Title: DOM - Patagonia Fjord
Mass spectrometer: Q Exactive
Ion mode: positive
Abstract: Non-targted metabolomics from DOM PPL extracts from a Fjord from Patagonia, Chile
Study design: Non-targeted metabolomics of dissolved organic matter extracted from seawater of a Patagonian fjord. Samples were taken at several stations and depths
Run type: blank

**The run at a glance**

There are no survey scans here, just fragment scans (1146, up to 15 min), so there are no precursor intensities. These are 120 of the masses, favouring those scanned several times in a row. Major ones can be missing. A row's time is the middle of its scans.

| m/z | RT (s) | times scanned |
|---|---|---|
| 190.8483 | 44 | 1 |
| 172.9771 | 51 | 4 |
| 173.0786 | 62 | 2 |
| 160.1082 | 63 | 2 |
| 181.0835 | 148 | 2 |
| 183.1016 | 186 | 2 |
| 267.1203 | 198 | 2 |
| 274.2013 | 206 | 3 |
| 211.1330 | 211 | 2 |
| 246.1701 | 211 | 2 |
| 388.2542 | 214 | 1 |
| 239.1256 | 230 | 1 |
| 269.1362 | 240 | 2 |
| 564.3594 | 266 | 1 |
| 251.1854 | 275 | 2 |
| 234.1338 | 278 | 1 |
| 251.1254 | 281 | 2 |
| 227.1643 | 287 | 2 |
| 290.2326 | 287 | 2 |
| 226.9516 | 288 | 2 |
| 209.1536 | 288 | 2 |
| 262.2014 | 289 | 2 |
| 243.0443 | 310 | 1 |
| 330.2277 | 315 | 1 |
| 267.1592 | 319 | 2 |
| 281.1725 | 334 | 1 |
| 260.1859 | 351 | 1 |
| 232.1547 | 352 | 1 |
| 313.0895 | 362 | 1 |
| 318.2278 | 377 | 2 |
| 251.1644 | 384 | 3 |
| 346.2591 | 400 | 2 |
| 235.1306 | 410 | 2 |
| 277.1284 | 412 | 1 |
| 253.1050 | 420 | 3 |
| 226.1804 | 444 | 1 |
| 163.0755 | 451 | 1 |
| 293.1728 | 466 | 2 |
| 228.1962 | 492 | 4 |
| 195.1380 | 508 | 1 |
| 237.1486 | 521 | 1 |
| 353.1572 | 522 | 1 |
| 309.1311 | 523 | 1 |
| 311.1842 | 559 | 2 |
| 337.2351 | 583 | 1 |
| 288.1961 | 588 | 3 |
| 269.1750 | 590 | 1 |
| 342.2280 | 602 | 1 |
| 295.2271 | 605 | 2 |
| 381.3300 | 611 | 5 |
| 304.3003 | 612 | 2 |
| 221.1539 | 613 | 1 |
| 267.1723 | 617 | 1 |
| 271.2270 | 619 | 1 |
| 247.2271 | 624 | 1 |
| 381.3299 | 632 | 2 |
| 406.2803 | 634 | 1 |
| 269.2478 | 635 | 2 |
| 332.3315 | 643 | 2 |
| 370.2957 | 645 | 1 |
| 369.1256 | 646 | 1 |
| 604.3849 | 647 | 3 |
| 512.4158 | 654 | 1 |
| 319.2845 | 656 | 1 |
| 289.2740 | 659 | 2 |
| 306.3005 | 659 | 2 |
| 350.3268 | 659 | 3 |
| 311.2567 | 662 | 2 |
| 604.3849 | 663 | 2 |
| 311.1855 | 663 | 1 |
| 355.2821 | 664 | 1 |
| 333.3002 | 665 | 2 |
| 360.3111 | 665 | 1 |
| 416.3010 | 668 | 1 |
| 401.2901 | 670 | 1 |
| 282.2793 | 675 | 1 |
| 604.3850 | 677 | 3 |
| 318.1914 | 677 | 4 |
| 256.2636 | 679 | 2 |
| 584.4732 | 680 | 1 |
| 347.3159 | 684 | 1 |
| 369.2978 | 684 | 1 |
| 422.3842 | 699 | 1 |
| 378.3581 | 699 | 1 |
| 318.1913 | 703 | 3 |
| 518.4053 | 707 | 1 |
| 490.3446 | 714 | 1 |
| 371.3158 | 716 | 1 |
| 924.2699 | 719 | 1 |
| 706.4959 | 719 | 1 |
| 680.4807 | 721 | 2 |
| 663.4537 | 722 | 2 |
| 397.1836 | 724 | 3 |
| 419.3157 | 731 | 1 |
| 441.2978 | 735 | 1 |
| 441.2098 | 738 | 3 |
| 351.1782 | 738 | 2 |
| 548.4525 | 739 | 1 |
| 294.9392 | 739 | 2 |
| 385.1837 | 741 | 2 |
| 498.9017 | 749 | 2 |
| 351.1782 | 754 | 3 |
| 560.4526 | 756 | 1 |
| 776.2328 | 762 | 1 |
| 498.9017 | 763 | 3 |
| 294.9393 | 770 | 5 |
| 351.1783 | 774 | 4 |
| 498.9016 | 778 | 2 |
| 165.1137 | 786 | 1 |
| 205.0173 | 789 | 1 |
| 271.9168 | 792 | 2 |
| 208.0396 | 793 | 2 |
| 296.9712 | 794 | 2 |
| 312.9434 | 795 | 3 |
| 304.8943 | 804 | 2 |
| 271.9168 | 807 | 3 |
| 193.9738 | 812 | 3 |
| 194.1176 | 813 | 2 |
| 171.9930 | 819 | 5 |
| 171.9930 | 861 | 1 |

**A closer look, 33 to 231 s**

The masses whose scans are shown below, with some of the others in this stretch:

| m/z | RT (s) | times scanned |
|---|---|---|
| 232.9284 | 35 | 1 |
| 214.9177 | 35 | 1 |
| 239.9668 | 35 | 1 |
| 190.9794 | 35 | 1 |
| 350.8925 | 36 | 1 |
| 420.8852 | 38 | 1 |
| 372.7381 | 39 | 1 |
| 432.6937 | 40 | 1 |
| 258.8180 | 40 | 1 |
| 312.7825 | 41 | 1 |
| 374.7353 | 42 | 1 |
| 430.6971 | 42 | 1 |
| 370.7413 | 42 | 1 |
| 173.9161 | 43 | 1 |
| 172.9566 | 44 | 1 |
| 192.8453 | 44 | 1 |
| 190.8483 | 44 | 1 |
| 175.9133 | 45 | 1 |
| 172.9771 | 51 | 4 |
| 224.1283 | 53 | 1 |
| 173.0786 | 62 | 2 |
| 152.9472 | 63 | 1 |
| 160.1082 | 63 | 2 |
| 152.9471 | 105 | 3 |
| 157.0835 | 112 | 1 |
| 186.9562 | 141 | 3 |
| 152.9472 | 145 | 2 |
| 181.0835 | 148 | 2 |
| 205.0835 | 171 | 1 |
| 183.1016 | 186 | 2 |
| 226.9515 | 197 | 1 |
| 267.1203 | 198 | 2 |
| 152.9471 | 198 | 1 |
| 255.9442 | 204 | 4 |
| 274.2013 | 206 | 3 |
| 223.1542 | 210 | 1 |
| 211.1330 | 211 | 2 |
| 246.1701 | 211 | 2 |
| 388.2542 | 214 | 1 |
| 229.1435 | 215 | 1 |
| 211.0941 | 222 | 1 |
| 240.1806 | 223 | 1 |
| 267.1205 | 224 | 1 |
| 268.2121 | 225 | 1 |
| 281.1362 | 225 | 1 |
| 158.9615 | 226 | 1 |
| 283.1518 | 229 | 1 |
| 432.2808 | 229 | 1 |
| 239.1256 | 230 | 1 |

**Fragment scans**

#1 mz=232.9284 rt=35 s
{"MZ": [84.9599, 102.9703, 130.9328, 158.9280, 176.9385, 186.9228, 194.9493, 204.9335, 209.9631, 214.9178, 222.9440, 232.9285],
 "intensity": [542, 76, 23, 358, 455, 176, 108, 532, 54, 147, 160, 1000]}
Likely inorganic or metal-containing ion.

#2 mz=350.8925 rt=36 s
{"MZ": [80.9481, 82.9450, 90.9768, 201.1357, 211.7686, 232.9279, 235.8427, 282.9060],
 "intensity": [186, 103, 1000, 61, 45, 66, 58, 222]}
Likely inorganic or metal-containing ion.

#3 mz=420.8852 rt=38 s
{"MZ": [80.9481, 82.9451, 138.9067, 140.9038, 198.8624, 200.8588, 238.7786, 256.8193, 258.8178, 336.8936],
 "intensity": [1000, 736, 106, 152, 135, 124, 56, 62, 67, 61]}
Likely inorganic or metal-containing ion.

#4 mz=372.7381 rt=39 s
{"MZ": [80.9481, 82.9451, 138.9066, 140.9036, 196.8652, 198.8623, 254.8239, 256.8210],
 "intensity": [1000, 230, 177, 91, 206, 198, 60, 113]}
Likely inorganic or metal-containing ion.

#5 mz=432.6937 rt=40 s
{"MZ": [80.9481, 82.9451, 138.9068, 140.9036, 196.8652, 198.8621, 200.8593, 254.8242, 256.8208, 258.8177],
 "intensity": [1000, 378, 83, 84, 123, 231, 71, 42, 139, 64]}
Likely inorganic or metal-containing ion.

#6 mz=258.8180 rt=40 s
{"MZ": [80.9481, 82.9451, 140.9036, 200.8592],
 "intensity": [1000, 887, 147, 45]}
Likely inorganic or metal-containing ion.

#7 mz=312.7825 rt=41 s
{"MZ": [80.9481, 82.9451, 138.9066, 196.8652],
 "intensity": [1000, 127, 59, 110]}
Likely inorganic or metal-containing ion.

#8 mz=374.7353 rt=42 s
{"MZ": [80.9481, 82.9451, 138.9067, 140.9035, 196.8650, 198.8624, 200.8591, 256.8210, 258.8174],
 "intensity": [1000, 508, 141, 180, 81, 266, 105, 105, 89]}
Likely inorganic or metal-containing ion.

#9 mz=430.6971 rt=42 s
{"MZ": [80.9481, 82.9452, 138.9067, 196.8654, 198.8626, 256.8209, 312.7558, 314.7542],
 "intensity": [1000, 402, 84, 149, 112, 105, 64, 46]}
Likely inorganic or metal-containing ion.

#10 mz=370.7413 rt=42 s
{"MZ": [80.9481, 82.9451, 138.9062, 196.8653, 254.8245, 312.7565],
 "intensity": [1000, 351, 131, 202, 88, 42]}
Likely inorganic or metal-containing ion.

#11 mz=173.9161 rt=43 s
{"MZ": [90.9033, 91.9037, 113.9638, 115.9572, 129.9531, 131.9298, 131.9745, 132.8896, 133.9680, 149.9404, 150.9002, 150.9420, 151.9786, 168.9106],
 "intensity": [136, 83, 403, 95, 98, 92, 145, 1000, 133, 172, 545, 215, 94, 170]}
Likely inorganic or metal-containing ion.

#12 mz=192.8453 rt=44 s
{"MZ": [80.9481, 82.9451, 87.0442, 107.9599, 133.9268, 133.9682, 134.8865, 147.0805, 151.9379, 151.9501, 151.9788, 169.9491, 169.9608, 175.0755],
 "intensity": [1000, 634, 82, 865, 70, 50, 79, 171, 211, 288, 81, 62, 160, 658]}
Likely inorganic or metal-containing ion.

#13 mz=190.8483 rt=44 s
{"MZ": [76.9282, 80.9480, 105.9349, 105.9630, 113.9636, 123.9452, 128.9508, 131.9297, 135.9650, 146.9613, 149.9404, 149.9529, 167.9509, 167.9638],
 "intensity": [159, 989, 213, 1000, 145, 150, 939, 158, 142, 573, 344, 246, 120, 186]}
Likely inorganic or metal-containing ion.

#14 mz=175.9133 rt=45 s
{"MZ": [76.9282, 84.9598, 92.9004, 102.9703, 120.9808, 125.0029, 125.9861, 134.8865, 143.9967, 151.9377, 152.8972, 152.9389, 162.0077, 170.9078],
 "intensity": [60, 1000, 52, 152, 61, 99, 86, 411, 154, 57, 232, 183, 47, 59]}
Likely inorganic or metal-containing ion.

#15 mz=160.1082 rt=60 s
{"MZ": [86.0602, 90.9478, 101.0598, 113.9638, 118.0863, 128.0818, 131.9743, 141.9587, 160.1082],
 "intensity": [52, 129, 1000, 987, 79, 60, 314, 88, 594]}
Ion C6H14N3O2+, likely [M+H]+ of C6H13N3O2; structure open.

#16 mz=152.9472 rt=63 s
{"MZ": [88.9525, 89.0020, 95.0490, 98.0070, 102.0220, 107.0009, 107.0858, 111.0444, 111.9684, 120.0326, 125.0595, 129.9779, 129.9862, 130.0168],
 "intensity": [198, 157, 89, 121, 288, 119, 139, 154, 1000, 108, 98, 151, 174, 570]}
Unassigned.

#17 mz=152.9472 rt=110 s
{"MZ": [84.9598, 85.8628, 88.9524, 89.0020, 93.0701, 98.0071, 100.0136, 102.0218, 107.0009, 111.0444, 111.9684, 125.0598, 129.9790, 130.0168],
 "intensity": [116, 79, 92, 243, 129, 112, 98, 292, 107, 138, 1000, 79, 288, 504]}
Unknown.

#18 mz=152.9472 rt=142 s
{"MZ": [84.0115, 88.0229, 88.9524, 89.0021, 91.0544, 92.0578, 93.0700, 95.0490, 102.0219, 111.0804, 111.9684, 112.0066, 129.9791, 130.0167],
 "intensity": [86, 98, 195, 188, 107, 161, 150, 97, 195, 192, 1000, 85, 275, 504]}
Unassigned.

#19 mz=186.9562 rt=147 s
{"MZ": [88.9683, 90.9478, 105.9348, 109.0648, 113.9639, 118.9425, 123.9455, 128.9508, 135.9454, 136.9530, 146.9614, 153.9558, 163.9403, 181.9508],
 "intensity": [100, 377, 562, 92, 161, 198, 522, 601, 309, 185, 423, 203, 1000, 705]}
Likely inorganic or metal-containing ion.

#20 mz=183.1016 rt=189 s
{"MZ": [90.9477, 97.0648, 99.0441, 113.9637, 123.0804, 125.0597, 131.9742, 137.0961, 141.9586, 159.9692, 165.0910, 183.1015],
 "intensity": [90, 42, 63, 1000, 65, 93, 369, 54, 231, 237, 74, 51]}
Likely inorganic or metal-containing ion.

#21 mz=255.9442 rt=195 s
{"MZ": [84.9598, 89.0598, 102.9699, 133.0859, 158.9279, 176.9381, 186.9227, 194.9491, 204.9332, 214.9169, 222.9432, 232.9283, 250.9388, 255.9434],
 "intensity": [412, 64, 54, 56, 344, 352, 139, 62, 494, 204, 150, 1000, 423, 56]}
Likely inorganic or metal-containing ion.

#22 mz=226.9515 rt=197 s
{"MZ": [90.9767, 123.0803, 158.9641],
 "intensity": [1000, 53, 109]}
Likely salt cluster ion.

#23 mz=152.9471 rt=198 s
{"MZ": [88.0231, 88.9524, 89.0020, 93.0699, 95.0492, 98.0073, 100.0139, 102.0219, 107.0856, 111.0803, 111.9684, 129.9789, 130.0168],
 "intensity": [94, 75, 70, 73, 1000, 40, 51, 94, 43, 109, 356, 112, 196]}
Unknown.

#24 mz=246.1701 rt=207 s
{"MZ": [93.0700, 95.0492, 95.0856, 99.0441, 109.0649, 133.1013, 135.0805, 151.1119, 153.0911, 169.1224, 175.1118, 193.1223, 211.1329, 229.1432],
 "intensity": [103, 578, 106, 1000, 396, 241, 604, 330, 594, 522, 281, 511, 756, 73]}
Composition C12H24NO4+; not identified further.

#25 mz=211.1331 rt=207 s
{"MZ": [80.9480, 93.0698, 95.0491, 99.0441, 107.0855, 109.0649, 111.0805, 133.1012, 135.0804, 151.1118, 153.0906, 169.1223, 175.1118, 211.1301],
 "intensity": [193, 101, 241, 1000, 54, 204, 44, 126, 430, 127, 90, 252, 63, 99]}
Composition C12H19O3+; not identified further.

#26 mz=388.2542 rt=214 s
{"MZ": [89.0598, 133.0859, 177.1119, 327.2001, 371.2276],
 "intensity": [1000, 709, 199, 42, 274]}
Octaethylene glycol, OCCOCCOCCOCCOCCOCCOCCOCCO; C16H34O9, [M+NH4]+. No standard was run. Likely class: Organooxygen compounds.
Possible structures for C16H34O9 [M+NH4]+ (probability): Octaethylene glycol, OCCOCCOCCOCCOCCOCCOCCOCCO: 0.91; something else: 0.09

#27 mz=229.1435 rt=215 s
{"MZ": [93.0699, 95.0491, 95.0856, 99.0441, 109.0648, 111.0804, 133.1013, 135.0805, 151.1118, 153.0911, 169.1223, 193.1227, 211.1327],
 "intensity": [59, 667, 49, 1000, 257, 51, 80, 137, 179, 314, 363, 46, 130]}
Ion C12H21O4+, likely [M+H]+ of C12H20O4; structure open.

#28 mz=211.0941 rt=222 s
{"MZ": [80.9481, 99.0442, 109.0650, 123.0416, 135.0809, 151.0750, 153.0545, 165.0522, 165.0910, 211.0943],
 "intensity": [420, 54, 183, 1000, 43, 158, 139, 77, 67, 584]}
Ion C9H16NaO4+, likely [M+Na]+ of C9H16O4; structure open.

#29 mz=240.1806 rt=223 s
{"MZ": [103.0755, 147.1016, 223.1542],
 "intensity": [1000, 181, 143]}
Tetraglyme, COCCOCCOCCOCCOC; C10H22O5, [M+NH4]+. No standard was run. Likely class: Organooxygen compounds.
Possible structures for C10H22O5 [M+NH4]+ (probability): Tetraglyme, COCCOCCOCCOCCOC: 0.97; something else: 0.03

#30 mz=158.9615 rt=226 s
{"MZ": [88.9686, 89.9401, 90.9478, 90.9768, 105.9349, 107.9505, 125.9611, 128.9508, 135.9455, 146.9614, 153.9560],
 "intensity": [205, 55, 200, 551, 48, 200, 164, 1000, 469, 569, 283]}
Likely salt cluster ion.

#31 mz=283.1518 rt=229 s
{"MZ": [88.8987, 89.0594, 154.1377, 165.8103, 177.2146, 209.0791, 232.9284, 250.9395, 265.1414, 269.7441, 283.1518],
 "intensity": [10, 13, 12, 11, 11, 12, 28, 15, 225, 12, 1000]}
Precursor loses H2O to 265.1414. Ion formula probably C13H24NaO5+.

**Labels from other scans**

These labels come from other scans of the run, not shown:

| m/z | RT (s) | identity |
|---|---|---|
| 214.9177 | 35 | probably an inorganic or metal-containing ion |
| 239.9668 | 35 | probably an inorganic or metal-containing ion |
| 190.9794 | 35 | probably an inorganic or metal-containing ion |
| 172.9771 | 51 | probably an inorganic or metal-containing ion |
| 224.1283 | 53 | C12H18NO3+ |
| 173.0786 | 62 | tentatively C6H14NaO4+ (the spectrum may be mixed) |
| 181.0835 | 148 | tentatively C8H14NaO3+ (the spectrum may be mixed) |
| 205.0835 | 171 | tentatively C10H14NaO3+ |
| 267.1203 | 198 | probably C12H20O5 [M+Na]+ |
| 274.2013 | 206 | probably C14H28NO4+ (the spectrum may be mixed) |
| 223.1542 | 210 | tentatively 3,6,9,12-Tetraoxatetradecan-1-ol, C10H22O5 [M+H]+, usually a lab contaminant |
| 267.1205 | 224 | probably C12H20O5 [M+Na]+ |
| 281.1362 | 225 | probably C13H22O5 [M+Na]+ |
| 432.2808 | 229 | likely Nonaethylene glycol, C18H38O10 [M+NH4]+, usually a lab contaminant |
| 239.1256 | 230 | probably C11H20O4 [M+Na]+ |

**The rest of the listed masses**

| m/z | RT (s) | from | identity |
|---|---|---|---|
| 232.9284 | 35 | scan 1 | probably an inorganic or metal-containing ion |
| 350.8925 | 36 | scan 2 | probably an inorganic or metal-containing ion |
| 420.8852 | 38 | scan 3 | probably an inorganic or metal-containing ion |
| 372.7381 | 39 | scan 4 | probably an inorganic or metal-containing ion |
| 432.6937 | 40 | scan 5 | probably an inorganic or metal-containing ion |
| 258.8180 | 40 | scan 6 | probably an inorganic or metal-containing ion |
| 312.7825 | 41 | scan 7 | probably an inorganic or metal-containing ion |
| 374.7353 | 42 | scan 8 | probably an inorganic or metal-containing ion |
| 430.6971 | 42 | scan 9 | probably an inorganic or metal-containing ion |
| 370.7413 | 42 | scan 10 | probably an inorganic or metal-containing ion |
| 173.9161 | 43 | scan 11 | probably an inorganic or metal-containing ion |
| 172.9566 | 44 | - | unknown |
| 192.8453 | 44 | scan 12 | probably an inorganic or metal-containing ion |
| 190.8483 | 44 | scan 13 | probably an inorganic or metal-containing ion |
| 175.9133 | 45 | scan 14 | probably an inorganic or metal-containing ion |
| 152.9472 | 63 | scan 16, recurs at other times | unknown (perhaps background, or a peak's tail) |
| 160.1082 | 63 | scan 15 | probably C6H13N3O2 [M+H]+ |
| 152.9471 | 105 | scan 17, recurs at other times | unknown (perhaps background, or a peak's tail) |
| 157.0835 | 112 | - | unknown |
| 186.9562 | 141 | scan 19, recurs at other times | probably an inorganic or metal-containing ion (perhaps background, or a peak's tail) |
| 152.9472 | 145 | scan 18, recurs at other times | unknown (perhaps background, or a peak's tail) |
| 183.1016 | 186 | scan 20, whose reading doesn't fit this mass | unknown |
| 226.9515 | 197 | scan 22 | probably a salt cluster ion |
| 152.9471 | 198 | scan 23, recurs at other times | unknown (perhaps background, or a peak's tail) |
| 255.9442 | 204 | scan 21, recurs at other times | probably an inorganic or metal-containing ion (perhaps background, or a peak's tail) |
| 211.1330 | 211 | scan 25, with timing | probably [M+H-H2O]+ of the molecule that gives 229.1435 (C12H20O4) |
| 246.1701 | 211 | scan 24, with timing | probably [M+NH4]+ of the molecule that gives 229.1435 (C12H20O4) |
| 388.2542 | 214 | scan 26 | Octaethylene glycol, C16H34O9 [M+NH4]+, usually a lab contaminant |
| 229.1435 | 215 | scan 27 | probably C12H20O4 [M+H]+ |
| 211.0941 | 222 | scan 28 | probably C9H16O4 [M+Na]+ |
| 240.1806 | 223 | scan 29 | Tetraglyme, C10H22O5 [M+NH4]+, usually a lab contaminant |
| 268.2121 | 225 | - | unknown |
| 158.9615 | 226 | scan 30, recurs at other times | probably a salt cluster ion (perhaps background, or a peak's tail) |
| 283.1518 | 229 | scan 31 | tentatively C13H24NaO5+ |

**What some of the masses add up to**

- At 215 s, 3 masses probably come from one molecule, C12H20O4: 229.1435 [M+H]+, 246.1701 [M+NH4]+ and 211.1330 [M+H-H2O]+.